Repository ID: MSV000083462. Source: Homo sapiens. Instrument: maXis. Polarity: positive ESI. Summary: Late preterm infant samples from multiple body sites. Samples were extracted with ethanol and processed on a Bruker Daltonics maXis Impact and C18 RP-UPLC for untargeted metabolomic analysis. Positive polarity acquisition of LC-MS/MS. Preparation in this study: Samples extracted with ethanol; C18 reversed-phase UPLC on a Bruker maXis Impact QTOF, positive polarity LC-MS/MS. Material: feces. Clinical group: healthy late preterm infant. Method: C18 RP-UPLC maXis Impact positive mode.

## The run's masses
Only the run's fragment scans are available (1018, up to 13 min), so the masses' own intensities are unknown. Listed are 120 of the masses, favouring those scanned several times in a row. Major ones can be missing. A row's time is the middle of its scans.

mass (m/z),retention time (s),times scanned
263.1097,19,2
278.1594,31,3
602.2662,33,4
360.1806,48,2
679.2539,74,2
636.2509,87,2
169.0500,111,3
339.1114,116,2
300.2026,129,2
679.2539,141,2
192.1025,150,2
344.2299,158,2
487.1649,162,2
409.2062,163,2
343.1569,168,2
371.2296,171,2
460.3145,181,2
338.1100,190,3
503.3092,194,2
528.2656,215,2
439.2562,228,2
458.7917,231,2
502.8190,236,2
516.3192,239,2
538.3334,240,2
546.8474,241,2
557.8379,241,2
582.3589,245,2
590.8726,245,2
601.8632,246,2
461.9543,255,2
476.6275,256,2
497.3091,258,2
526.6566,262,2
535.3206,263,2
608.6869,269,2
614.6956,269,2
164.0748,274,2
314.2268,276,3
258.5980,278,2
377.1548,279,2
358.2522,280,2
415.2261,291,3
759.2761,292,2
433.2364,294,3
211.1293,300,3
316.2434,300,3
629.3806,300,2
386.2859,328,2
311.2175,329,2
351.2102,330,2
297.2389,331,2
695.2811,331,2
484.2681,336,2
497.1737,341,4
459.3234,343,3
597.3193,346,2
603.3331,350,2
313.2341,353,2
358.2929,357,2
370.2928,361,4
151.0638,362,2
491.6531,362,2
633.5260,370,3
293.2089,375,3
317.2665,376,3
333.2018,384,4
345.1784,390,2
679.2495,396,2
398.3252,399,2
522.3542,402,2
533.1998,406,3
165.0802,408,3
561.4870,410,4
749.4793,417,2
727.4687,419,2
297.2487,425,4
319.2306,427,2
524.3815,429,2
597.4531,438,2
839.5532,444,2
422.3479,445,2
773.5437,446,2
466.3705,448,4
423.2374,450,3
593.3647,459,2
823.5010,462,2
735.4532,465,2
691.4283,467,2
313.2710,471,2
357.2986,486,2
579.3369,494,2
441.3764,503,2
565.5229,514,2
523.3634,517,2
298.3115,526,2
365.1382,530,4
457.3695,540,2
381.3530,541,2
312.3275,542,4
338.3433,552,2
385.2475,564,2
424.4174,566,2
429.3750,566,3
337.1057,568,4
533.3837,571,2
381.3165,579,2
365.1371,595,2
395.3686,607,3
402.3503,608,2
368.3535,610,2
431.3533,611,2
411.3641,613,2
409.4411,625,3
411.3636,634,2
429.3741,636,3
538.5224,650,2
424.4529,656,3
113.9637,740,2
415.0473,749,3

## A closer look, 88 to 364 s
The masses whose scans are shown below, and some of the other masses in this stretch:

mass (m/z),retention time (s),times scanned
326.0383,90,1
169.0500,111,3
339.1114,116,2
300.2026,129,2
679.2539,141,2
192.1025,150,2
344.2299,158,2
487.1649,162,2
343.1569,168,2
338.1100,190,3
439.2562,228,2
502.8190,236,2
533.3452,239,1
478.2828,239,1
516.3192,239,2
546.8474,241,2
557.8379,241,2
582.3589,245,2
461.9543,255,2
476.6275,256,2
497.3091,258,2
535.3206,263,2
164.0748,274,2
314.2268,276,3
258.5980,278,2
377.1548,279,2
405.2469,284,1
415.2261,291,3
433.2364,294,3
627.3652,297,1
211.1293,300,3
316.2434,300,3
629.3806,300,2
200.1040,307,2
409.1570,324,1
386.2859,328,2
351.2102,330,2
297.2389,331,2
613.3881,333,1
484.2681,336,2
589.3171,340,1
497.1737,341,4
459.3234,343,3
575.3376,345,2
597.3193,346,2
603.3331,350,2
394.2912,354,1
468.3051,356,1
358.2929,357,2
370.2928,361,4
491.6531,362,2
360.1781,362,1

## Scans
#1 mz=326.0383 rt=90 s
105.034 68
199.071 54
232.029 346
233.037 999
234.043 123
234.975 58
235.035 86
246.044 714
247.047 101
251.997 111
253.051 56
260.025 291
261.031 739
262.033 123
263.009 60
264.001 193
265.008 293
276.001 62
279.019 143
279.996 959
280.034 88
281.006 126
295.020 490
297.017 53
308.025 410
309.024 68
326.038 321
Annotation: Likely Urothion, CSc1c(C(O)CO)sc2nc3nc(N)[nH]c(=O)c3nc12 (C11H11N5O3S2, [M+H]+). Estimated probability 0.78.
Chance of each structure for C11H11N5O3S2 [M+H]+: 0.78 Urothion, CSc1c(C(O)CO)sc2nc3nc(N)[nH]c(=O)c3nc12 | 0.22 none of these
Fragment ions: 105.034 = C7H5O+ | 232.029 = C9H6N5OS+ | 246.044 = C10H8N5OS+ | 263.009 = C10H7N4OS2+ | 264.001 = C9H6N5OS2+ | 276.001 = C10H6N5OS2+ | 279.996 = C9H6N5O2S2+ | 280.034 = C10H10N5OS2+ | 308.025 = C11H10N5O2S2+ | 326.038 = C11H12N5O3S2+ (precursor)

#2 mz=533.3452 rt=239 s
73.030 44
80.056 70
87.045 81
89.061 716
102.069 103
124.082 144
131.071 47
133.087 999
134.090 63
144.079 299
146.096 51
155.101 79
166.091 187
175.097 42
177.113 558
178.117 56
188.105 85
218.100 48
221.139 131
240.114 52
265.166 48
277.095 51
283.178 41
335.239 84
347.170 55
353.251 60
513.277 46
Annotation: Tentative composition C26H49N2O9+. Another ion of the same compound would help confirm this. Estimated probability 0.52.
Fragment ions: 73.030 = C3H5O2+ | 87.045 = C4H7O2+ | 89.061 = C4H9O2+ | 131.071 = C6H11O3+ | 133.087 = C6H13O3+ | 146.096 = C10H12N+ | 175.097 = C8H15O4+ | 177.113 = C8H17O4+ | 221.139 = C10H21O5+ | 265.166 = C12H25O6+ | 347.170 = C16H27O8+

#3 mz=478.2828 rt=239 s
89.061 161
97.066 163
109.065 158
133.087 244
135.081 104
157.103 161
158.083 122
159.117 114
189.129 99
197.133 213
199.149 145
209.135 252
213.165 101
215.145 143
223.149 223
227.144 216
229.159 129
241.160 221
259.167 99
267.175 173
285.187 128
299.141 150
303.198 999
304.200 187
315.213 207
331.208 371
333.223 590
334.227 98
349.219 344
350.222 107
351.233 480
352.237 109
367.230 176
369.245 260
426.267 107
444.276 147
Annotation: Tentative composition C26H40NO7+. The call may need more than this one scan. Estimated probability 0.54.
Chance of each structure for C26H39NO7 [M+H]+: 0.19 CC(=O)OC(C)C=CC(=O)NC1CC(C)C(CC=C(C)C=CC2OCCC3(CO3)C2O)OC1C | 0.81 none of these
Fragment ions: 97.066 = C6H9O+ | 109.065 = C7H9O+ | 135.081 = C9H11O+ | 157.103 = C12H13+ | 158.083 = C7H12NO3+ | 159.117 = C12H15+ | 189.129 = C13H17O+ | 197.133 = C15H17+ | 199.149 = C15H19+ | 209.135 = C16H17+ | 213.165 = C16H21+ | 215.145 = C15H19O+ | 223.149 = C17H19+ | 227.144 = C16H19O+ | 229.159 = C16H21O+ | 241.160 = C17H21O+ | 259.167 = C17H23O2+ | 267.175 = C19H23O+ | 285.187 = C19H25O2+ | 303.198 = C19H27O3+ | 315.213 = C24H27+ | 331.208 = C24H27O+ | 333.223 = C24H29O+ | 349.219 = C24H29O2+ | 351.233 = C24H31O2+ | 367.230 = C24H31O3+ | 369.245 = C24H33O3+

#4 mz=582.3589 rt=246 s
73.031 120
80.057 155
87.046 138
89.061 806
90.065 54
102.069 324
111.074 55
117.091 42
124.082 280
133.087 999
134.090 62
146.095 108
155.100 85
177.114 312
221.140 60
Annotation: Tentative composition C38H48NO4+. Another ion of the same compound would help confirm this. Estimated probability 0.67.
Fragment ions: 87.046 = C4H7O2+ | 117.091 = C6H13O2+

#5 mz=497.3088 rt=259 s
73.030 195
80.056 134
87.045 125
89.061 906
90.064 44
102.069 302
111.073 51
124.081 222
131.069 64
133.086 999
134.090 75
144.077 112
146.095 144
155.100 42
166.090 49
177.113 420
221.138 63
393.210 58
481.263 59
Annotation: Tentative composition C27H45O8+. This scan alone may not settle the call. Estimated probability 0.61.
Fragment ions: 73.030 = C3H5O2+ | 87.045 = C4H7O2+ | 131.069 = C6H11O3+

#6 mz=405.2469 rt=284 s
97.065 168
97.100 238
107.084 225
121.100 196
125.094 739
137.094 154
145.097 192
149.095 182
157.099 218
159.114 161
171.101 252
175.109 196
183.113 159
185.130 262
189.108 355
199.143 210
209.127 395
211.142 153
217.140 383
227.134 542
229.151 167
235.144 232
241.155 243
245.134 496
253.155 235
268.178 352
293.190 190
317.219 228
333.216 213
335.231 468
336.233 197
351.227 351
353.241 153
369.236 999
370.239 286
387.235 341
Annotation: Tentative composition C20H37O8+. This scan alone may not settle the call. Much of the strong signal is not assigned to this ion.

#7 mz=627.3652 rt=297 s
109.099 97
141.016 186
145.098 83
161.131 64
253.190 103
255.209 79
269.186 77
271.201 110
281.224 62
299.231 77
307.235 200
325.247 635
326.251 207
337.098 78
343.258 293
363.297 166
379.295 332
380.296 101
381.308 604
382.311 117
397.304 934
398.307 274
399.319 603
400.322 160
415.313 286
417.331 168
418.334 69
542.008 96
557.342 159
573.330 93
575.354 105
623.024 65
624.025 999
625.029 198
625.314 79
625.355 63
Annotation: Tentative composition C32H52NO11+. The selected precursor is its M+1 isotope peak.

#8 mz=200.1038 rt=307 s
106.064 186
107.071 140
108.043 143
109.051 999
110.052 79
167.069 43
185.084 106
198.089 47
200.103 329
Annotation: Likely formula C8H13N3O3 ([M+H]+, ion C8H14N3O3+). Estimated probability 0.71.
Fragment ions: 106.064 = C7H8N+ | 107.071 = C4H11O3+ | 108.043 = C6H6NO+ | 200.103 = C8H14N3O3+ (precursor)

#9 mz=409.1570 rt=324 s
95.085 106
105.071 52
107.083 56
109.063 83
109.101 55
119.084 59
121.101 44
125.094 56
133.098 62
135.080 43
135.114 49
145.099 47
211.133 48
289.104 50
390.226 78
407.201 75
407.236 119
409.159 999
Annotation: Tentative composition C21H26N2NaO3S+. Another ion of the same compound would help confirm this. Estimated probability 0.62.
Fragment ions: 95.085 = C7H11+ | 105.071 = C8H9+ | 121.101 = C9H13+ | 125.094 = C6H14NaO+ | 135.080 = C9H11O+ | 409.159 = C21H26N2NaO3S+ (precursor)

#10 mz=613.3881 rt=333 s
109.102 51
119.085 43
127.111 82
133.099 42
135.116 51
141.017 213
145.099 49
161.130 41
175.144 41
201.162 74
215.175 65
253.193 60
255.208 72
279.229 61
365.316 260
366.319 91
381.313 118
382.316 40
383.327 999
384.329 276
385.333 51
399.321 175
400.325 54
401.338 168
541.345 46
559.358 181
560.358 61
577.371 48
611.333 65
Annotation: Tentative composition C33H57O10+.

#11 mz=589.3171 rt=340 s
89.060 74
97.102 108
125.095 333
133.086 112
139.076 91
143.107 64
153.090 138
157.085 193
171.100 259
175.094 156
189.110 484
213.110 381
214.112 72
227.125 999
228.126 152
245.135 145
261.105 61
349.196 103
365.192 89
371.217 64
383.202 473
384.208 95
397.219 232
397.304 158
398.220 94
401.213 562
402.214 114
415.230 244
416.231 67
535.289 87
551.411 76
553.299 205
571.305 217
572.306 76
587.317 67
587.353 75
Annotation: The ion is C29H49O12+. Much of the strong signal is not assigned to this ion.

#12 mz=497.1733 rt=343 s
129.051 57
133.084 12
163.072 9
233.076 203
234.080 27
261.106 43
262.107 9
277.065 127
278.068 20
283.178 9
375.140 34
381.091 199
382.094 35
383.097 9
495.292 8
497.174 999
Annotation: Likely formula C25H30O9 ([M+Na]+, ion C25H30NaO9+).

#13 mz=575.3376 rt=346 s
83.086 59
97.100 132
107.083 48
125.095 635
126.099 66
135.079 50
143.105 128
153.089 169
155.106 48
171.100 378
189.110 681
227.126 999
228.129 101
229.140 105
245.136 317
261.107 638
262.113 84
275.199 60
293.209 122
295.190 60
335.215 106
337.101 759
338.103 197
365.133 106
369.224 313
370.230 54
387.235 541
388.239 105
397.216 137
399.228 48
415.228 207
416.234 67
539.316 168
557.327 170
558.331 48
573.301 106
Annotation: Tentative composition C29H51O11+.

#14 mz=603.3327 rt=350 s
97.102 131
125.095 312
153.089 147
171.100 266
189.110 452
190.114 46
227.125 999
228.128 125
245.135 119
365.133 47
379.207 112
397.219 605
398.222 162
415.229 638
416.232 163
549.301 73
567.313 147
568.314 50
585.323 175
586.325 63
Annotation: Tentative composition C30H49O12+. The selected precursor is its M+2 isotope peak.

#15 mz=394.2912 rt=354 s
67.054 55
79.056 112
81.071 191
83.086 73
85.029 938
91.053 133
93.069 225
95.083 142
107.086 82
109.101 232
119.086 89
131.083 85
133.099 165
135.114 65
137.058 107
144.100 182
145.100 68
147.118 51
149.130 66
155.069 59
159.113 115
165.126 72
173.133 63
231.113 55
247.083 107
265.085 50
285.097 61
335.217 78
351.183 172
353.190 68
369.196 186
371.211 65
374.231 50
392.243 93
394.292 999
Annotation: Tentative composition C23H40NO4+. Estimated probability 0.78.
Fragment ions: 67.054 = C5H7+ | 79.056 = C6H7+ | 81.071 = C6H9+ | 83.086 = C6H11+ | 85.029 = C4H5O2+ | 91.053 = C7H7+ | 93.069 = C7H9+ | 107.086 = C8H11+ | 109.101 = C8H13+ | 119.086 = C9H11+ | 137.058 = C8H9O2+ | 147.118 = C11H15+ | 155.069 = C8H11O3+ | 173.133 = C13H17+ | 394.292 = C23H40NO4+ (precursor)

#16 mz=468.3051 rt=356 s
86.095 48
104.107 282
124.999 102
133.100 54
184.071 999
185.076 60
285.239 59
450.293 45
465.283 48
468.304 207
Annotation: The ion is C22H47NO7P+. This scan alone may not settle the call.

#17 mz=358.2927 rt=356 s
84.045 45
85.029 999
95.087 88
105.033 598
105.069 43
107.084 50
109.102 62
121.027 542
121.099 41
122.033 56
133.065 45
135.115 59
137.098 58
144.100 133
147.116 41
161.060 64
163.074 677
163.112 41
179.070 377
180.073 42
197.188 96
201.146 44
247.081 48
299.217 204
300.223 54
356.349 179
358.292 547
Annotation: Tentative composition C20H40NO4+. Estimated probability 0.89. Class: Fatty Acyls. This scan alone may not settle the call.
Fragment ions: 84.045 = C4H6NO+ | 85.029 = C4H5O2+ | 95.087 = C7H11+ | 105.033 = C7H5O+ | 105.069 = C8H9+ | 109.102 = C8H13+ | 121.027 = C7H5O2+ | 133.065 = C9H9O+ | 137.098 = C9H13O+ | 144.100 = C7H14NO2+ | 147.116 = C11H15+ | 163.112 = C11H15O+ | 197.188 = C13H25O+

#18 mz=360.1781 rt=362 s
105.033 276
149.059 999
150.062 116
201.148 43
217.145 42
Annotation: Tentative composition C20H26NO5+. This scan alone may not settle the call. Estimated probability 0.82.
Fragment ions: 105.033 = C7H5O+ | 149.059 = C9H9O2+ | 201.148 = C11H21O3+ | 217.145 = C11H21O4+

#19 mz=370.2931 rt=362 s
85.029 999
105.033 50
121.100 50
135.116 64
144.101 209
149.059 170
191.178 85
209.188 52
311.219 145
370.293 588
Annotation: Tentatively the lipid CAR 14:1 (C21H40NO4, [M]+). Estimated probability 0.67.
Fragment ions: 85.029 = C4H5O2+ | 105.033 = C7H5O+ | 121.100 = C9H13+ | 135.116 = C10H15+ | 144.101 = C7H14NO2+ | 149.059 = C9H9O2+ | 191.178 = C14H23+ | 209.188 = C14H25O+ | 311.219 = C18H31O4+ | 370.293 = C21H40NO4+ (precursor)

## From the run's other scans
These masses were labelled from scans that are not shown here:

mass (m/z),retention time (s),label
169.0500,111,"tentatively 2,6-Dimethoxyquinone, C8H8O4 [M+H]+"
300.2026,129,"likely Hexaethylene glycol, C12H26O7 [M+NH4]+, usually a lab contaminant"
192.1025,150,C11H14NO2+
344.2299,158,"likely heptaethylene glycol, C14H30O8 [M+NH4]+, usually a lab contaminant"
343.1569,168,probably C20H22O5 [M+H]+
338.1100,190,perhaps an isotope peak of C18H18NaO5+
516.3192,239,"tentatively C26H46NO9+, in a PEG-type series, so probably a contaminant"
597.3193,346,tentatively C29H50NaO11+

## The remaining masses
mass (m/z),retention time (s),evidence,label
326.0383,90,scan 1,"likely Urothion, C11H11N5O3S2 [M+H]+"
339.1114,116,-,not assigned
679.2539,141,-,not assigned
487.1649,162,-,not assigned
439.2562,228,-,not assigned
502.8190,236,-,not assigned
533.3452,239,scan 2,tentatively C26H49N2O9+
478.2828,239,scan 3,tentatively C26H40NO7+
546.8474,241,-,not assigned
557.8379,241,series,"probably a PEG-type polymer or detergent, one of a series 44.026 Da apart in neutral mass"
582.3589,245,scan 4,"tentatively C38H48NO4+, in a PEG-type series, so probably a contaminant"
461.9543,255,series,"probably a PEG-type polymer or detergent, one of a series 44.026 Da apart in neutral mass"
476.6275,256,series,"probably a PEG-type polymer or detergent, one of a series 44.026 Da apart in neutral mass"
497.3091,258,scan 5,"tentatively C27H45O8+, in a PEG-type series, so probably a contaminant"
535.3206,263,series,"probably a PEG-type polymer or detergent, one of a series 44.026 Da apart in neutral mass"
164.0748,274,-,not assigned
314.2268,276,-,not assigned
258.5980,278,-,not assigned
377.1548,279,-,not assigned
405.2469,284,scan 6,tentatively C20H37O8+ (the spectrum may be mixed)
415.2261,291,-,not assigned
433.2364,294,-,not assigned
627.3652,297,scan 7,perhaps an isotope peak of C32H52NO11+
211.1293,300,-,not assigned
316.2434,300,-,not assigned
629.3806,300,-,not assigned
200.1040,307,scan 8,probably C8H13N3O3 [M+H]+
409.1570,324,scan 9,tentatively C21H26N2NaO3S+
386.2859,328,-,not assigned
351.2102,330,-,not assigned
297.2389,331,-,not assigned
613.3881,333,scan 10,tentatively C33H57O10+
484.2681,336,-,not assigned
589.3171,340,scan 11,probably C29H49O12+ (the spectrum may be mixed)
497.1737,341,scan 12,probably C25H30O9 [M+Na]+
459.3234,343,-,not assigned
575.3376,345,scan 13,tentatively C29H51O11+
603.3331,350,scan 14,perhaps an isotope peak of C30H49O12+
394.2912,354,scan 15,tentatively C23H40NO4+
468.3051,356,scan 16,probably C22H47NO7P+
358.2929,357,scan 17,tentatively C20H40NO4+
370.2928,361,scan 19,"tentatively CAR 14:1, C21H40NO4 [M]+"
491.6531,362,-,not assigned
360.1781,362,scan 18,tentatively C20H26NO5+